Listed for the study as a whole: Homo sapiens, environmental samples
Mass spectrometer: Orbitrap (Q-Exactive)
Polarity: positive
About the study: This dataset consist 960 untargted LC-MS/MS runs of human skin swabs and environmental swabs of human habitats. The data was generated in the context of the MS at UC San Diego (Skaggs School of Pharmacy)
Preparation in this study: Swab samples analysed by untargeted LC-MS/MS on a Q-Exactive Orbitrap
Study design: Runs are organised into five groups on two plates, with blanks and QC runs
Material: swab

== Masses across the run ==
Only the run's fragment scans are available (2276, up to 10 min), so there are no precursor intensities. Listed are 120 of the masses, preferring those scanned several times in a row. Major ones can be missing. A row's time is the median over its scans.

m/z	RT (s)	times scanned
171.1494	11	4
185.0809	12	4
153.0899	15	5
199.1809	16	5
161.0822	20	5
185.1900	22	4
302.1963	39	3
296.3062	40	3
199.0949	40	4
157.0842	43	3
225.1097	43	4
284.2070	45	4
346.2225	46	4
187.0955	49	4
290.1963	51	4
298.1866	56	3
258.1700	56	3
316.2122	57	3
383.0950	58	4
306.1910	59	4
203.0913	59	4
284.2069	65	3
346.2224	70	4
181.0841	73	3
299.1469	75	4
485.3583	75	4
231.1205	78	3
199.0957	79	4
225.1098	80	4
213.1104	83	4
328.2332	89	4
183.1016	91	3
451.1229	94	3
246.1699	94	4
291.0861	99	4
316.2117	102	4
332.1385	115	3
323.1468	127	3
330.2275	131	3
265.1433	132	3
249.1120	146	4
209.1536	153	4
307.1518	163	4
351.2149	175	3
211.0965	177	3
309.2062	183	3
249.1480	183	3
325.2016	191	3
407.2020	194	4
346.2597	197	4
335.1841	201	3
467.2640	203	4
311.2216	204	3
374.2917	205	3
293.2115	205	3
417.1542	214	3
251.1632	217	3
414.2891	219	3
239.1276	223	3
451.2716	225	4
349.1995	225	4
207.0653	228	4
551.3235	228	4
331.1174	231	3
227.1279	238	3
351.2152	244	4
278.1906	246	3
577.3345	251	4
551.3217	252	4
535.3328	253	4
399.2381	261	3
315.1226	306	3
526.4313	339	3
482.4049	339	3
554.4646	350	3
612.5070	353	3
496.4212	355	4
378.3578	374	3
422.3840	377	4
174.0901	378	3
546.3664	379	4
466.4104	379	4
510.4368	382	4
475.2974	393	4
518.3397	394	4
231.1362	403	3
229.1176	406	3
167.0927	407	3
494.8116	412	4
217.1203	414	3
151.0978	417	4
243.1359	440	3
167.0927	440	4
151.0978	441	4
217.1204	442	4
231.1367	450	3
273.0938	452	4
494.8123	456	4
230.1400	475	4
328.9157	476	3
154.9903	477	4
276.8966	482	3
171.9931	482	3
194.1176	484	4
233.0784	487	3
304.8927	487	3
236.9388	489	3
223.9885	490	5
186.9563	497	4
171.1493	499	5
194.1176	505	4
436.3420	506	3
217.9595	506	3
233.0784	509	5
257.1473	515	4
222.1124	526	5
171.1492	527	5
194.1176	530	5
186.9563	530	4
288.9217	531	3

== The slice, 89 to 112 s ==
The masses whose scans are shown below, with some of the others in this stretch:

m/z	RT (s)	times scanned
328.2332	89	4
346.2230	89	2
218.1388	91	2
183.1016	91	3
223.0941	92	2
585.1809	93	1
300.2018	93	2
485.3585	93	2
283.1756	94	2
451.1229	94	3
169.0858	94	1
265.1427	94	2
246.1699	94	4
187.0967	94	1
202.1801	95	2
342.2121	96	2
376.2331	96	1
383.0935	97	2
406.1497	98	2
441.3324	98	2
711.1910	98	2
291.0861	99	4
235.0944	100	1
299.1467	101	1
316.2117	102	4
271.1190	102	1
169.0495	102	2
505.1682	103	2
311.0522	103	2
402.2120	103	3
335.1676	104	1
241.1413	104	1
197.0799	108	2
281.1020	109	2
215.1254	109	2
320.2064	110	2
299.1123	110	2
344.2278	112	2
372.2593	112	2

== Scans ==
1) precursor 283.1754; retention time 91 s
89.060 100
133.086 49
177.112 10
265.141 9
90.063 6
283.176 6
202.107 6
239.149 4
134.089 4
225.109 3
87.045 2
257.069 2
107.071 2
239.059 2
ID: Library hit: Hexaethylene glycol; C12H26O7; [M+H]+; OCCOCCOCCOCCOCCOCCO. Compound class: Organooxygen compounds.
Annotated peaks: 87.045 = C4H7O2+; 89.060 = C4H9O2+ (loss of C8H18O5); 133.086 = C6H13O3+ (loss of C6H14O4); 177.112 = C8H17O4+ (loss of C4H10O3); 239.149 = C10H23O6+ (loss of C2H4O); 283.176 = precursor

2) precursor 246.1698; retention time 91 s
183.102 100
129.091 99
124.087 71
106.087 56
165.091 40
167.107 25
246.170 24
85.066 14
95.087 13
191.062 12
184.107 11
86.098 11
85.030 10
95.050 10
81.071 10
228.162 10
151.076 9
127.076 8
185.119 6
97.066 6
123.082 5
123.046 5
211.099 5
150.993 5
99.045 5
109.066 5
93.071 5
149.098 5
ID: Composition C12H24NO4+; not identified further. Estimated probability 0.99.
Annotated peaks: 97.066 = C6H9O+ (loss of C6H15NO3); 127.076 = C7H11O2+ (loss of C5H13NO2); 129.091 = C7H13O2+ (loss of C5H11NO2); 151.076 = C9H11O2+; 165.091 = C10H13O2+; 167.107 = C10H15O2+; 183.102 = C10H15O3+; 246.170 = precursor

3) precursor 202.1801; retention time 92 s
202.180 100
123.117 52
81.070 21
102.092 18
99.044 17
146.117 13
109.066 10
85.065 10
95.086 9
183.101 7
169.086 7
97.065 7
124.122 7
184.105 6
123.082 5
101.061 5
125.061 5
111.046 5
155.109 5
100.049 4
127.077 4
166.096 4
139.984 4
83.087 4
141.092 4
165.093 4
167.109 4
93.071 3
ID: Composition C11H24NO2+; not identified further. Estimated probability 1.00.
Annotated peaks: 81.070 = C6H9+; 85.065 = C5H9O+ (loss of C6H15NO); 95.086 = C7H11+; 97.065 = C6H9O+; 99.044 = C5H7O2+; 123.117 = C9H15+; 202.180 = precursor

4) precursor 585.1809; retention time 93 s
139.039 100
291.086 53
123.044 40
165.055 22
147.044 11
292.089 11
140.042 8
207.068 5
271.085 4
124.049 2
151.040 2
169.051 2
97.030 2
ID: Composition C26H33O15+; not identified further. Estimated probability 1.00. Class: Flavonoids.
Annotated peaks: 123.044 = C7H7O2+; 139.039 = C7H7O3+; 147.044 = C9H7O2+; 165.055 = C9H9O3+; 291.086 = C15H15O6+

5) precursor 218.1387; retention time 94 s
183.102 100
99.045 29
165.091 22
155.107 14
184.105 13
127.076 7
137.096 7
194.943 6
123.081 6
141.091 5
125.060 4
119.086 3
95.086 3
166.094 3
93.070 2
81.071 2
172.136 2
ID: Likely formula C10H16O4 ([M+NH4]+, ion C10H20NO4+). Estimated probability 0.99.
Annotated peaks: 99.045 = C5H7O2+ (loss of C5H13NO2); 125.060 = C7H9O2+; 127.076 = C7H11O2+ (loss of C3H9NO2); 137.096 = C9H13O+; 141.091 = C8H13O2+ (loss of C2H7NO2); 155.107 = C9H15O2+ (loss of CH5NO2); 165.091 = C10H13O2+ (loss of 2 H2O + NH3); 183.102 = C10H15O3+ (loss of H2O + NH3)
Ranked candidates for C10H16O4 [M+NH4]+: 6,9-dioxo-decanoic acid, CC(=O)CCC(=O)CCCCC(=O)O, p=18%; not listed, p=82%

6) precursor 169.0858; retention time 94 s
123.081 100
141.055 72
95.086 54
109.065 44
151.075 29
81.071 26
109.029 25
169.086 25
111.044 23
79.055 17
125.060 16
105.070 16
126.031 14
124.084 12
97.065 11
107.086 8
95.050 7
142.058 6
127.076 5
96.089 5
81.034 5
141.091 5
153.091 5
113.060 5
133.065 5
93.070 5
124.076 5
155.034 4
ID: Composition C9H13O3+; not identified further. Estimated probability 1.00.
Annotated peaks: 79.055 = C6H7+ (loss of C3H6O3); 81.034 = C5H5O+ (loss of C4H8O2); 81.071 = C6H9+ (loss of C3H4O3); 93.070 = C7H9+ (loss of C2H4O3); 95.050 = C6H7O+ (loss of C3H6O2); 95.086 = C7H11+ (loss of C2H2O3); 97.065 = C6H9O+ (loss of C3H4O2); 105.070 = C8H9+ (loss of CH2O2 + H2O); 107.086 = C8H11+ (loss of CH2O3); 109.029 = C6H5O2+ (loss of C3H8O); 109.065 = C7H9O+ (loss of C2H4O2); 111.044 = C6H7O2+ (loss of C3H6O); 113.060 = C6H9O2+ (loss of C3H4O); 125.060 = C7H9O2+ (loss of C2H4O); 126.031 = C6H6O3+•; 127.076 = C7H11O2+ (loss of C2H2O); 133.065 = C9H9O+ (loss of 2 H2O); 141.055 = C7H9O3+ (loss of C2H4); 141.091 = C8H13O2+ (loss of CO); 151.075 = C9H11O2+ (loss of H2O); 169.086 = precursor

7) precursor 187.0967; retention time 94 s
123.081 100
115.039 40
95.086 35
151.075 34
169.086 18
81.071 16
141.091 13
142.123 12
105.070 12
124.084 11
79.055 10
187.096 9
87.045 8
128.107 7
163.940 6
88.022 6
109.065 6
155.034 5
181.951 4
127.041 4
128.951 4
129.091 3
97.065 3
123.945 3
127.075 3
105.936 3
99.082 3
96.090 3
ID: Composition C9H15O4+; not identified further. Estimated probability 1.00.
Annotated peaks: 79.055 = C6H7+ (loss of C3H8O4); 81.071 = C6H9+ (loss of C3H6O4); 87.045 = C4H7O2+ (loss of C5H8O2); 95.086 = C7H11+ (loss of C2H4O4); 105.070 = C8H9+; 109.065 = C7H9O+ (loss of C2H6O3); 115.039 = C5H7O3+ (loss of C4H8O); 141.091 = C8H13O2+ (loss of CH2O2); 151.075 = C9H11O2+ (loss of 2 H2O); 169.086 = C9H13O3+ (loss of H2O); 187.096 = precursor

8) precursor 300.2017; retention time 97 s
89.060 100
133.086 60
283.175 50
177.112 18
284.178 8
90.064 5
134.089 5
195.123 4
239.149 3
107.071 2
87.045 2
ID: Elutes with scan 1, and together they fit one molecule, C12H26O7, as [M+H]+ there and [M+NH4]+ here. Best structure, with high confidence: Hexaethylene glycol, OCCOCCOCCOCCOCCOCCO (C12H26O7, [M+NH4]+). Estimated probability 0.94. Class: Organooxygen compounds.
Annotated peaks: 89.060 = C4H9O2+; 133.086 = C6H13O3+; 283.175 = C12H27O7+ (loss of NH3)
Ranked candidates for C12H26O7 [M+NH4]+: Hexaethylene glycol, OCCOCCOCCOCCOCCOCCO, p=94%; not listed, p=6%

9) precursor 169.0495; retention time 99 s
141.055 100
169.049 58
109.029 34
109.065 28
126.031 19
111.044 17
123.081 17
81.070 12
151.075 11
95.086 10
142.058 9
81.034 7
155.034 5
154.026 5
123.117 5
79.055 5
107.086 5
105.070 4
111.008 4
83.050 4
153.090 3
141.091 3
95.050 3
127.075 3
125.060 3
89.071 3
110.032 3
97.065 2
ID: Likely formula C8H8O4 ([M+H]+, ion C8H9O4+). Estimated probability 0.97.
Annotated peaks: 79.055 = C6H7+ (loss of C2H2O4); 81.034 = C5H5O+ (loss of C3H4O3); 81.070 = C6H9+ (loss of C2O4); 109.029 = C6H5O2+ (loss of C2H4O2); 111.008 = C5H3O3+ (loss of C3H6O); 111.044 = C6H7O2+ (loss of C2H2O2); 126.031 = C6H6O3+•; 141.055 = C7H9O3+ (loss of CO); 155.034 = C7H7O4+ (loss of CH2); 169.049 = precursor
Ranked candidates for C8H8O4 [M+H]+: 2,6-Dimethoxyquinone, COC1=CC(=O)C=C(OC)C1=O, p=18%; 2,5-Dimethoxy-1,4-benzoquinone, COC1=CC(=O)C(OC)=CC1=O, p=14%; 4,5-dimethoxycyclohexa-3,5-diene-1,2-dione, COC1=CC(=O)C(=O)C=C1OC, p=5%; 3,5-dimethoxycyclohexa-3,5-diene-1,2-dione, COC1=CC(=O)C(=O)C(OC)=C1, p=4%; not listed, p=59%

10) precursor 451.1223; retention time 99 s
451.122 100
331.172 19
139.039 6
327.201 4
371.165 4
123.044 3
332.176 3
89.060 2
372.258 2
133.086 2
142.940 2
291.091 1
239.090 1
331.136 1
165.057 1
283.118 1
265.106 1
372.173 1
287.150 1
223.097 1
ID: By mass alone: 139.039 C7H7O3+, 133.086 C6H13O3+, 123.044 C7H7O2+, 89.060 C4H9O2+. No formula scored well. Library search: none.

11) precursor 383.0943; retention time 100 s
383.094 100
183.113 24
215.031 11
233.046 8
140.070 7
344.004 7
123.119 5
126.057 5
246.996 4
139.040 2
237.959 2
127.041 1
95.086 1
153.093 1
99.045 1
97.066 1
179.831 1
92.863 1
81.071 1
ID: Tentative composition C15H20NaO10+. A better scan would help confirm this.

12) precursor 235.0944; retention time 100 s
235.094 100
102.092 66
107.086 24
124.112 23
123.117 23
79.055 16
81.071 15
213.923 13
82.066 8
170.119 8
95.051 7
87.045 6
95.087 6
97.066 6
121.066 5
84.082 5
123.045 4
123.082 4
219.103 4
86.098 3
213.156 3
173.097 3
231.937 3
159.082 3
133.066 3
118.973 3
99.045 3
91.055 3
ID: Composition C11H16NaO4+; not identified further. A better scan would help confirm this.

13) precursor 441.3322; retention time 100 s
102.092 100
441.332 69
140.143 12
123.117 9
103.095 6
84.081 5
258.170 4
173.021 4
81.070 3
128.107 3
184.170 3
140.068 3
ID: Likely formula C24H44N2O5 ([M+H]+, ion C24H45N2O5+). Estimated probability 0.90. Class: Piperidines.
Annotated peaks: 84.081 = C5H10N+; 102.092 = C5H12NO+; 123.117 = C9H15+; 140.143 = C9H18N+; 258.170 = C13H24NO4+ (loss of C11H21NO); 441.332 = precursor
Ranked candidates for C24H44N2O5 [M+H]+: CC1(C)CC(OC(=O)CCC(=O)OC2CC(C)(C)N(CCO)C(C)(C)C2)CC(C)(C)N1 (in silico), p=16%; not listed, p=84%

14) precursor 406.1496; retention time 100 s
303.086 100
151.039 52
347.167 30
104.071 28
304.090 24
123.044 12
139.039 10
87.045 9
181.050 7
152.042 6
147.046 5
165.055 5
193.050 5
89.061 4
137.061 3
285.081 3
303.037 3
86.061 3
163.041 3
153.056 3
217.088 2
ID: Likely formula C20H23NO8 ([M+H]+, ion C20H24NO8+). Estimated probability 0.75.
Annotated peaks: 87.045 = C4H7O2+; 104.071 = C4H10NO2+; 123.044 = C7H7O2+; 139.039 = C7H7O3+; 151.039 = C8H7O3+; 165.055 = C9H9O3+; 181.050 = C9H9O4+; 193.050 = C10H9O4+; 303.086 = C16H15O6+ (loss of C4H9NO2)
Ranked candidates for C20H23NO8 [M+H]+: O=C(O)CCCNCc1c(O)cc(O)c2c1OC(c1ccc(O)c(O)c1)C(O)C2 (in silico), p=14%; not listed, p=86%

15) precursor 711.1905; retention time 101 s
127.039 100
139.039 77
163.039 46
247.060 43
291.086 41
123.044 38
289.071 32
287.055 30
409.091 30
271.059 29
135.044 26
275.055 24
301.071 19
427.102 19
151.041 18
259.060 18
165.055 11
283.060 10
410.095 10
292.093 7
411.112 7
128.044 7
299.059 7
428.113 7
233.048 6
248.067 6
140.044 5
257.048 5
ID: Likely formula C35H34O16 ([M+H]+, ion C35H35O16+). Estimated probability 0.98. Class: Flavonoids.
Annotated peaks: 123.044 = C7H7O2+; 127.039 = C6H7O3+; 135.044 = C8H7O2+; 139.039 = C7H7O3+; 163.039 = C9H7O3+; 165.055 = C9H9O3+; 247.060 = C13H11O5+; 259.060 = C14H11O5+; 271.059 = C15H11O5+; 275.055 = C14H11O6+; 283.060 = C16H11O5+; 287.055 = C15H11O6+; 289.071 = C15H13O6+; 291.086 = C15H15O6+; 301.071 = C16H13O6+; 409.091 = C22H17O8+; 427.102 = C22H19O9+
Ranked candidates for C35H34O16 [M+H]+: Oc1cc(O)c2c(c1)OC(c1ccc(O)c(O)c1)C(OC1OCC(O)C(O)C1O)C2c1c(O)cc(O)c2c1OC(c1ccc(O)c(O)c1)C(O)C2 (in silico), p=16%; Oc1cc(O)c2c(c1)OC(c1ccc(O)c(O)c1)C(O)C2c1c(OC2OCC(O)C(O)C2O)cc(O)c2c1OC(c1ccc(O)c(O)c1)C(O)C2, p=6%; not listed, p=78%

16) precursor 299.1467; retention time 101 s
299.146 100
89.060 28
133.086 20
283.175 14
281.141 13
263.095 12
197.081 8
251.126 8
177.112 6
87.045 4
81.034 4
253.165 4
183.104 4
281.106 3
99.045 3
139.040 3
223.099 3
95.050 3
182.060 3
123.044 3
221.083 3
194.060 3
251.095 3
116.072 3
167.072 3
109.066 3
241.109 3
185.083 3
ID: By mass alone: 133.086 C6H13O3+, 89.060 C4H9O2+, 87.045 C4H7O2+, 81.034 C5H5O+. No formula scored well. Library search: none.

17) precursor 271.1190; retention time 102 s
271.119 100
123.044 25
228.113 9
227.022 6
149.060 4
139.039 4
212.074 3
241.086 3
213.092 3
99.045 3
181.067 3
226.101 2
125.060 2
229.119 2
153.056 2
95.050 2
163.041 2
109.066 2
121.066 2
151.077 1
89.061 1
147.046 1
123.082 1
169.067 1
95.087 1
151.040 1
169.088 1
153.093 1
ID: Precursor loses HNCO to 228.113. By mass alone: 139.039 C7H7O3+, 125.060 C7H9O2+, 123.044 C7H7O2+, 99.045 C5H7O2+. Tentative formulas, best first: C14H15N4O2+, score 0.49. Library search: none.

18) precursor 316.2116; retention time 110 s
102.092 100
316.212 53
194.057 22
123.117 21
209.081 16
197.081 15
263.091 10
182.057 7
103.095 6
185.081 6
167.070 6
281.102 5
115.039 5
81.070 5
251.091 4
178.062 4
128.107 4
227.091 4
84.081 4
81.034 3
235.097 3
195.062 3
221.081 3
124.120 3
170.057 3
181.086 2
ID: Likely formula C16H29NO5 ([M+H]+, ion C16H30NO5+). Estimated probability 0.80.
Annotated peaks: 81.070 = C6H9+; 102.092 = C5H12NO+; 115.039 = C5H7O3+; 123.117 = C9H15+ (loss of C7H15NO5); 167.070 = C9H11O3+; 185.081 = C9H13O4+ (loss of C7H17NO); 316.212 = precursor
Ranked candidates for C16H29NO5 [M+H]+: COC(=O)CCC(=O)OCCN1C(C)(C)CC(O)CC1(C)C, p=13%; not listed, p=87%

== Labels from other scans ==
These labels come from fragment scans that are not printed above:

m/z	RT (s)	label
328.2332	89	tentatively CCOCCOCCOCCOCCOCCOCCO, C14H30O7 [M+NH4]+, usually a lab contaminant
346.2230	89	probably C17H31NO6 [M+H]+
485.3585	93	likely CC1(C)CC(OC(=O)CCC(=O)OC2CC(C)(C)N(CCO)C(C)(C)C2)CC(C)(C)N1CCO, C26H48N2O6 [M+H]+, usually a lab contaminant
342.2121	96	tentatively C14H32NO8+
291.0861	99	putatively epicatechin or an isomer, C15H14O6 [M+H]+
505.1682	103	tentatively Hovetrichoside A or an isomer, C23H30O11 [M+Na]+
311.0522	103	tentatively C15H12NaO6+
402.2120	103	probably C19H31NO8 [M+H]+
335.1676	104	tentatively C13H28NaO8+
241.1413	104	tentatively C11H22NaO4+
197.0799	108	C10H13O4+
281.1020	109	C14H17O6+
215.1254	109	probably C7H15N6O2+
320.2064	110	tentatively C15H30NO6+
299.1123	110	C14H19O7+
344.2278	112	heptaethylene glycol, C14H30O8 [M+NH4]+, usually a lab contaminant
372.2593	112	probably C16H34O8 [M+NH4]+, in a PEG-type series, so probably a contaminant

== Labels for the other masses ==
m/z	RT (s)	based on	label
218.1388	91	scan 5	probably C10H16O4 [M+NH4]+
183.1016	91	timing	probably [M+H-H2O]+ of the molecule that gives 218.1388 (C10H16O4)
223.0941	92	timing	probably [M+Na]+ of the molecule that gives 218.1388 (C10H16O4)
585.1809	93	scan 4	C26H33O15+
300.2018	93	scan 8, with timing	probably [M+NH4]+ of the molecule that gives 283.1756 (putatively Hexaethylene glycol), usually a lab contaminant
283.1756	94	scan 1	putatively Hexaethylene glycol, C12H26O7 [M+H]+, usually a lab contaminant
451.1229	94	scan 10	unknown
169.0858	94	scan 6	C9H13O3+
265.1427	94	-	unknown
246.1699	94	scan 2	C12H24NO4+
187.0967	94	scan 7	C9H15O4+
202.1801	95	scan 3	C11H24NO2+
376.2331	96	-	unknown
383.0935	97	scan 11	tentatively C15H20NaO10+
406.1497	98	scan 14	probably C20H23NO8 [M+H]+
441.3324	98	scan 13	probably C24H44N2O5 [M+H]+
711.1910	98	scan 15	probably C35H34O16 [M+H]+
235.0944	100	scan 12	probably C11H16NaO4+
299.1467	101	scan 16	unknown
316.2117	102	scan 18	probably C16H29NO5 [M+H]+
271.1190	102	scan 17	unknown
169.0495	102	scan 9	probably C8H8O4 [M+H]+

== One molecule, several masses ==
- At 91 s, 3 masses probably come from one molecule, C10H16O4: 218.1388 [M+NH4]+, 223.0941 [M+Na]+ and 183.1016 [M+H-H2O]+.
- At 94 s, 2 masses probably come from one molecule, putatively Hexaethylene glycol (C12H26O7), usually a lab contaminant: 283.1756 [M+H]+ and 300.2018 [M+NH4]+.